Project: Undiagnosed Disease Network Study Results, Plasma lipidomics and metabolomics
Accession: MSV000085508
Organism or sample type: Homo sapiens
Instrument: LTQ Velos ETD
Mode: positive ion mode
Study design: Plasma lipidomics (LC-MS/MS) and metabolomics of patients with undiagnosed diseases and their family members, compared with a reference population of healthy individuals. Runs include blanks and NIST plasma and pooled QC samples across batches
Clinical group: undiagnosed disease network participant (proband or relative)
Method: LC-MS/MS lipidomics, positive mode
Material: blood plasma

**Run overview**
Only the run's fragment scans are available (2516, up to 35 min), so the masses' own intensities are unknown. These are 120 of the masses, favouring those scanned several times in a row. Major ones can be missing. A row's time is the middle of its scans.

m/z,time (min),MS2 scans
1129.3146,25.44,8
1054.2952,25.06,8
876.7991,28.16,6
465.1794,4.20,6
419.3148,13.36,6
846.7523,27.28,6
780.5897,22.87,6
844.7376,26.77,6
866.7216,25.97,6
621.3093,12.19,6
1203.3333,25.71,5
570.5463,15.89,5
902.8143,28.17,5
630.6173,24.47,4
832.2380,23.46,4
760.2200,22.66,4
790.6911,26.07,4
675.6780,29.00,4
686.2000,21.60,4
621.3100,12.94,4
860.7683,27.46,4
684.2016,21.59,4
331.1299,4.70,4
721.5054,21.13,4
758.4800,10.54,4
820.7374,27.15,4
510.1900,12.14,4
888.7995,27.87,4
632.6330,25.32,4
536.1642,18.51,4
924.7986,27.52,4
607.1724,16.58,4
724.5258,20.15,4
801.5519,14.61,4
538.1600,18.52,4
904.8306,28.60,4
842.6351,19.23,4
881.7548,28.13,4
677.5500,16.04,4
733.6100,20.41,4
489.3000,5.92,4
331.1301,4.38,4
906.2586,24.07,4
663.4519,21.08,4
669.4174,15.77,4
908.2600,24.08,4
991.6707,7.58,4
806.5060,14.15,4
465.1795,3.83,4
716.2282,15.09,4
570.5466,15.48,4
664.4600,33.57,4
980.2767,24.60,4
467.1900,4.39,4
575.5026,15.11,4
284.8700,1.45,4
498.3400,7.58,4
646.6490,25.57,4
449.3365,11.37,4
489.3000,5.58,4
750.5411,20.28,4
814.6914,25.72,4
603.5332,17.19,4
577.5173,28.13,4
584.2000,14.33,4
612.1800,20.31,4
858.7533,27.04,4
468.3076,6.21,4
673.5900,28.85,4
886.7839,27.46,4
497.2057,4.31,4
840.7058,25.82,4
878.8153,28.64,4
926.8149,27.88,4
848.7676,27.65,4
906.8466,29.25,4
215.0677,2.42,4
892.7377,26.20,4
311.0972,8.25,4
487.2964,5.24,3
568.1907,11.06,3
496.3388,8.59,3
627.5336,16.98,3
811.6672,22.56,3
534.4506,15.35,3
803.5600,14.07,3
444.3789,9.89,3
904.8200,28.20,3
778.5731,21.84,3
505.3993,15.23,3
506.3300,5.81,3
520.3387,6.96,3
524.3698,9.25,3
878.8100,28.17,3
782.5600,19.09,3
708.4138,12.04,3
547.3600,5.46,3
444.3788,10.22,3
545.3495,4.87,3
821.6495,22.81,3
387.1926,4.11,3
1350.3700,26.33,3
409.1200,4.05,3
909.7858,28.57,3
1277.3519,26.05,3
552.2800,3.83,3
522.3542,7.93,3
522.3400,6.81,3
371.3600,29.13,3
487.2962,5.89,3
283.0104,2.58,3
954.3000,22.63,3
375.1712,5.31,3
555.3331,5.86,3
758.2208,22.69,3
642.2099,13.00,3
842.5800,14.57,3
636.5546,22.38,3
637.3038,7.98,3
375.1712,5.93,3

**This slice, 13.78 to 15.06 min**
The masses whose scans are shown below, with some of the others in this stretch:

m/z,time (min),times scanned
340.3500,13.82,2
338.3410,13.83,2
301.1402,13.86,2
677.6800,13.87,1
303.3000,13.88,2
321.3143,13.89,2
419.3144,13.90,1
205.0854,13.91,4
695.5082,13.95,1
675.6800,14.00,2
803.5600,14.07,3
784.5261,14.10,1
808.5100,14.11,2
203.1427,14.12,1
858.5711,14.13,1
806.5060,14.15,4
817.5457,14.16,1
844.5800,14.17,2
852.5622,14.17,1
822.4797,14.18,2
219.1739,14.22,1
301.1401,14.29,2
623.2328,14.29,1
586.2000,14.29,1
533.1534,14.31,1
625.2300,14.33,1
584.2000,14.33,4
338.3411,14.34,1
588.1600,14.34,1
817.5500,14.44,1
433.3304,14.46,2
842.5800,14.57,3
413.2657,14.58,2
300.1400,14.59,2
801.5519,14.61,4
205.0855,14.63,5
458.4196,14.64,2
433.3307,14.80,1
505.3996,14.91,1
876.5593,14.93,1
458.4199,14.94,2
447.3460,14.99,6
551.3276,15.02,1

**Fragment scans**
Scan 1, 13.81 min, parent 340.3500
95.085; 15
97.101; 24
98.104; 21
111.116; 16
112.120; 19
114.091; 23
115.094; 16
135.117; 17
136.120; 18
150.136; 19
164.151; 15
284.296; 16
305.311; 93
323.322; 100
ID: Fragments with one fitting formula: 135.117 C10H15+, 114.091 C6H12NO+, 111.116 C8H15+, 97.101 C7H13+, 95.085 C7H11+. No formula scored well. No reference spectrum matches.

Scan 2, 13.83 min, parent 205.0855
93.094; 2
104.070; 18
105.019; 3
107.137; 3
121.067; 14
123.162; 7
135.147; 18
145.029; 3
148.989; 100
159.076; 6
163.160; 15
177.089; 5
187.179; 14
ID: Ion formula probably C12H13O3+. A better scan would help confirm this. Much of the strong signal is not assigned to this ion.

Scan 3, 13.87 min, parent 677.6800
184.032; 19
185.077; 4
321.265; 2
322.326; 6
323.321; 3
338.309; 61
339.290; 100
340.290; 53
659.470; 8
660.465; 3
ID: Ion formula probably C44H87N2O2+. The selected precursor is its M+2 isotope peak.

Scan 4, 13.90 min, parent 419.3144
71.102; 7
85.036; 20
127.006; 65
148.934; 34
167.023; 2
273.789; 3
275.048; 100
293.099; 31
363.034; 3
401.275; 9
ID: Composition C26H43O4+; not identified further. A better scan would help confirm this. Much of the strong signal is not assigned to this ion.

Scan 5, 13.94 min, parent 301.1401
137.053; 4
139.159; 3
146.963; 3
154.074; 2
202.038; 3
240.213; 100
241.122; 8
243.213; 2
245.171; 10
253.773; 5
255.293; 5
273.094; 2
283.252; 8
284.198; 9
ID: Ion formula probably C16H22NaO4+. A better scan would help confirm this.

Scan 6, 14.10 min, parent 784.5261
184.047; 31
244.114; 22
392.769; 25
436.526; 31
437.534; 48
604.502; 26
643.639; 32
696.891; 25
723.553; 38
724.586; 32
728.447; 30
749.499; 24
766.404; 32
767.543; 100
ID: Ion formula probably C48H70N3O6+. Another ion of the same compound would help confirm this. Much of the strong signal is not assigned to this ion.

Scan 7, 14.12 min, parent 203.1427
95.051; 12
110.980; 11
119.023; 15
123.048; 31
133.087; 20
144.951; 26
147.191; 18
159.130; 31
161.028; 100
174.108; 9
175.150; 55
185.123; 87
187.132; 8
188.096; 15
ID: Ion formula probably C14H19O+. May be an in-source fragment. Much of the strong signal is not assigned to this ion.

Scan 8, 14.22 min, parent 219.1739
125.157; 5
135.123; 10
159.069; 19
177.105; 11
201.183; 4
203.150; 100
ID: Ion formula probably C15H23O+. A better scan would help confirm this. Much of the strong signal is not assigned to this ion.

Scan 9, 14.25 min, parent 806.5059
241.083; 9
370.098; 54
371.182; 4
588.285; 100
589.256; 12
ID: Ion C48H69N3NaO6+, likely [M+Na]+ of C48H69N3O6; structure open. A better scan would help confirm this. (p = 0.75).
Peak assignments: 241.083 = C13H14NaO3+ | 371.182 = C20H28NaO5+

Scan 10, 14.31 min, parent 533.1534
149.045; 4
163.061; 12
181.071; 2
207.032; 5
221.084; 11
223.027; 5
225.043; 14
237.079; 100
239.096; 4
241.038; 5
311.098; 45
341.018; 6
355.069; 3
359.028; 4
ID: Tentative formulas, best first: C20H29N4O11S+, score 0.27. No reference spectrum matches.

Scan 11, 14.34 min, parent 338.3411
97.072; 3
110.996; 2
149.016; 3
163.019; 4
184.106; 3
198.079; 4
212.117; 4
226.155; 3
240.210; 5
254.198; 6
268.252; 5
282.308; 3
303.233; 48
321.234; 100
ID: Composition C22H44NO+; not identified further. A better scan would help confirm this. Much of the strong signal is not assigned to this ion.

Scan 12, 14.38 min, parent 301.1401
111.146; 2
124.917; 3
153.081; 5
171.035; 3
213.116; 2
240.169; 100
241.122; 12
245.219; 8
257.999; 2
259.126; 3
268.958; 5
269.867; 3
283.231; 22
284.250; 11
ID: Ion formula probably C16H22NaO4+. A better scan would help confirm this.

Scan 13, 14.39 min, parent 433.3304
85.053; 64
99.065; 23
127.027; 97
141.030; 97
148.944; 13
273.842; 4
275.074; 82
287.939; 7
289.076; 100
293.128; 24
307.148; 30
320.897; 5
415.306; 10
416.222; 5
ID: Composition C27H45O4+; not identified further. A better scan would help confirm this. Much of the strong signal is not assigned to this ion.

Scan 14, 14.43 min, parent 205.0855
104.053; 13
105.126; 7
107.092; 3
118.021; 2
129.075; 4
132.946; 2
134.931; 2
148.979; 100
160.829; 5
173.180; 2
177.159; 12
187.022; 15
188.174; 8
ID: Ion formula probably C12H13O3+. A better scan would help confirm this. Much of the strong signal is not assigned to this ion.

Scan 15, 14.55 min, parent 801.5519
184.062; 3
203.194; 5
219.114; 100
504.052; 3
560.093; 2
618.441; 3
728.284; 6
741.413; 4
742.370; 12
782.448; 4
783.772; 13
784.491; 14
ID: Ion formula probably C48H73N4O6+. A better scan would help confirm this.

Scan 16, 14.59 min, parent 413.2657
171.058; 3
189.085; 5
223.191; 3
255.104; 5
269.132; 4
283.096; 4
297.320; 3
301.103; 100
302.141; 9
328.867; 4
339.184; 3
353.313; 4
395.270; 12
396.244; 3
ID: Ion formula probably C24H38NaO4+. A better scan would help confirm this.

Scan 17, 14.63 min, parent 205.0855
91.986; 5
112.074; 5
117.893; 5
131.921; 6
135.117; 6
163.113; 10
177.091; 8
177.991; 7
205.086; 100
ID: Ion formula probably C12H13O3+. A better scan would help confirm this.

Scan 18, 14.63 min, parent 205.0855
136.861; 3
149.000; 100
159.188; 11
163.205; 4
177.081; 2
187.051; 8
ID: Ion formula probably C12H13O3+. A better scan would help confirm this. Much of the strong signal is not assigned to this ion.

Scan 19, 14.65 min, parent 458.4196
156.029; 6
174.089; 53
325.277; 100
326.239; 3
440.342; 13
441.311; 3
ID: Composition C27H56NO4+; not identified further. A better scan would help confirm this. Much of the strong signal is not assigned to this ion.

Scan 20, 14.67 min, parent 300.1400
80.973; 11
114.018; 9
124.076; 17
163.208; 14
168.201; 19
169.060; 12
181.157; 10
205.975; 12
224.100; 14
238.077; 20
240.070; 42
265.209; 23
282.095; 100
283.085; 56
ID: No formula scored well. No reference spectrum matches.

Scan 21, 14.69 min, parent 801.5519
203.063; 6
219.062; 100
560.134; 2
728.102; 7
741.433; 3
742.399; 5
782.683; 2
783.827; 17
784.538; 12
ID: Ion formula probably C48H73N4O6+. A better scan would help confirm this.

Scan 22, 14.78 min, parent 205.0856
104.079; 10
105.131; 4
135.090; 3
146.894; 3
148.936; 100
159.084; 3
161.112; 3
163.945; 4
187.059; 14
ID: Ion formula probably C12H13O3+. A better scan would help confirm this. Much of the strong signal is not assigned to this ion.

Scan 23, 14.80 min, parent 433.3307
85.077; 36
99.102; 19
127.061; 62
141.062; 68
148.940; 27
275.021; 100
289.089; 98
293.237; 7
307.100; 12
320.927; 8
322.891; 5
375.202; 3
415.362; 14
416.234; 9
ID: Ion formula probably C27H45O4+. A better scan would help confirm this. Much of the strong signal is not assigned to this ion.

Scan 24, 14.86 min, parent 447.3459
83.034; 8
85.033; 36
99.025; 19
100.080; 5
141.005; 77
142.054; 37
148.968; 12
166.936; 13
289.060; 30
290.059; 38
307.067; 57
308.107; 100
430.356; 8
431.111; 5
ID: Ion formula probably C28H47O4+. Much of the strong signal is not assigned to this ion.

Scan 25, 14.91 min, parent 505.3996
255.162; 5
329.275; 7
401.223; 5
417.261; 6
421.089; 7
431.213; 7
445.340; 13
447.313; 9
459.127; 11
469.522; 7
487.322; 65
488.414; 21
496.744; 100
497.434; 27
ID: Ion formula probably C30H53N2O4+. A better scan would help confirm this. Much of the strong signal is not assigned to this ion.

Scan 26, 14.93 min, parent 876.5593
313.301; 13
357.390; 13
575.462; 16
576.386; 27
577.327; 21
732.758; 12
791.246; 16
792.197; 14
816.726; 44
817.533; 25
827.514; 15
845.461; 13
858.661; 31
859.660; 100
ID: Ion formula probably C45H83NO13P+. A better scan would help confirm this. Much of the strong signal is not assigned to this ion.

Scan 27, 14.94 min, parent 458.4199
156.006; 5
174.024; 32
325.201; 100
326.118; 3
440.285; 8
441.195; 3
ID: Composition C27H56NO4+; not identified further. A better scan would help confirm this. Much of the strong signal is not assigned to this ion.

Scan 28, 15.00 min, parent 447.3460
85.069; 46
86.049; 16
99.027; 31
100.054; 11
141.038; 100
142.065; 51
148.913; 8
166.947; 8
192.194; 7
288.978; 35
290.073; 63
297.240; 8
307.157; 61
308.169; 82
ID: Ion formula probably C28H47O4+. A better scan would help confirm this. Much of the strong signal is not assigned to this ion.

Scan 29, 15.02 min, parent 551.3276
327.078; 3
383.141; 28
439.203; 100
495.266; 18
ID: [M+H]+ of C34H47O4P; best candidate, uncertain: bis(2,4-ditert-butylphenyl) phenyl phosphate, CC(C)(C)c1ccc(OP(=O)(Oc2ccccc2)Oc2ccc(C(C)(C)C)cc2C(C)(C)C)c(C(C)(C)C)c1. (p = 0.55).
Chance of each structure for C34H47O4P [M+H]+: bis(2,4-ditert-butylphenyl) phenyl phosphate, CC(C)(C)c1ccc(OP(=O)(Oc2ccccc2)Oc2ccc(C(C)(C)C)cc2C(C)(C)C)c(C(C)(C)C)c1 0.55 | not listed 0.45
Peak assignments: 383.141 = C22H24O4P+ | 439.203 = C26H32O4P+ | 495.266 = C30H40O4P+

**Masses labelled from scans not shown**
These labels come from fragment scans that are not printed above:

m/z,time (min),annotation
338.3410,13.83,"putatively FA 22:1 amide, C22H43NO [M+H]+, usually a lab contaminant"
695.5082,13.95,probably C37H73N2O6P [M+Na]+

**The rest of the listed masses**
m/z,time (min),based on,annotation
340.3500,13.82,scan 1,not assigned
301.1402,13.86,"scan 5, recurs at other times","tentatively C16H22NaO4+ (perhaps background, or a peak's tail)"
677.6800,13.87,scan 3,perhaps an isotope peak of C44H87N2O2+
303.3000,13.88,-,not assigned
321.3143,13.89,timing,"probably [M+H-NH3]+ of the molecule that gives 338.3410 (putatively FA 22:1 amide), usually a lab contaminant"
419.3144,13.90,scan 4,probably C26H43O4+ (the spectrum may be mixed)
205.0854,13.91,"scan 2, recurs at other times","tentatively C12H13O3+ (the spectrum may be mixed) (perhaps background, or a peak's tail)"
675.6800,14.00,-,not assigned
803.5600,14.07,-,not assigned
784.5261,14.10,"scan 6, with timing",probably [M+H]+ of the molecule that gives 806.5060 (C48H69N3O6)
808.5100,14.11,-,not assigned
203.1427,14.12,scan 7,tentatively C14H19O+ (the spectrum may be mixed)
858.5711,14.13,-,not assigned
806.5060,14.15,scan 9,probably C48H69N3O6 [M+Na]+
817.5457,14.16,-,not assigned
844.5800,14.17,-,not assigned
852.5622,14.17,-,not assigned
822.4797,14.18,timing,probably [M+K]+ of the molecule that gives 806.5060 (C48H69N3O6)
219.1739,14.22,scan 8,tentatively C15H23O+ (the spectrum may be mixed)
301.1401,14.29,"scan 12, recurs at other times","tentatively C16H22NaO4+ (perhaps background, or a peak's tail)"
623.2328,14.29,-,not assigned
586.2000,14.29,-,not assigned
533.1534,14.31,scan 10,not assigned
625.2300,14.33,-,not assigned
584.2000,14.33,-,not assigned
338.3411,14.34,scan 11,probably C22H44NO+ (the spectrum may be mixed)
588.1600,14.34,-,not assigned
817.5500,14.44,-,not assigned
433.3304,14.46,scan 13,probably C27H45O4+ (the spectrum may be mixed)
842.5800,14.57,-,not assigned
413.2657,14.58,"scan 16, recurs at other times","tentatively C24H38NaO4+ (perhaps background, or a peak's tail)"
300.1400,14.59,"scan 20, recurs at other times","not assigned (perhaps background, or a peak's tail)"
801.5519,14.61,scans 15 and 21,tentatively C48H73N4O6+
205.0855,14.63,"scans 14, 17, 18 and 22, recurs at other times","tentatively C12H13O3+ (the spectrum may be mixed) (perhaps background, or a peak's tail)"
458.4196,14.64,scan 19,probably C27H56NO4+ (the spectrum may be mixed)
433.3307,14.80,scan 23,tentatively C27H45O4+ (the spectrum may be mixed)
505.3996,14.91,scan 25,tentatively C30H53N2O4+ (the spectrum may be mixed)
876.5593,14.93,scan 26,tentatively C45H83NO13P+ (the spectrum may be mixed)
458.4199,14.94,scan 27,probably C27H56NO4+ (the spectrum may be mixed)
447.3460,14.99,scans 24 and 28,tentatively C28H47O4+ (the spectrum may be mixed)
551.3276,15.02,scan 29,"tentatively bis(2,4-ditert-butylphenyl) phenyl phosphate, C34H47O4P [M+H]+, usually a lab contaminant"

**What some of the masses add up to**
- At 13.83 min, 2 masses probably come from one molecule, putatively FA 22:1 amide (C22H43NO), usually a lab contaminant: 338.3410 [M+H]+ and 321.3143 [M+H-NH3]+.
- At 14.15 min, 3 masses probably come from one molecule, C48H69N3O6: 806.5060 [M+Na]+, 784.5261 [M+H]+ and 822.4797 [M+K]+.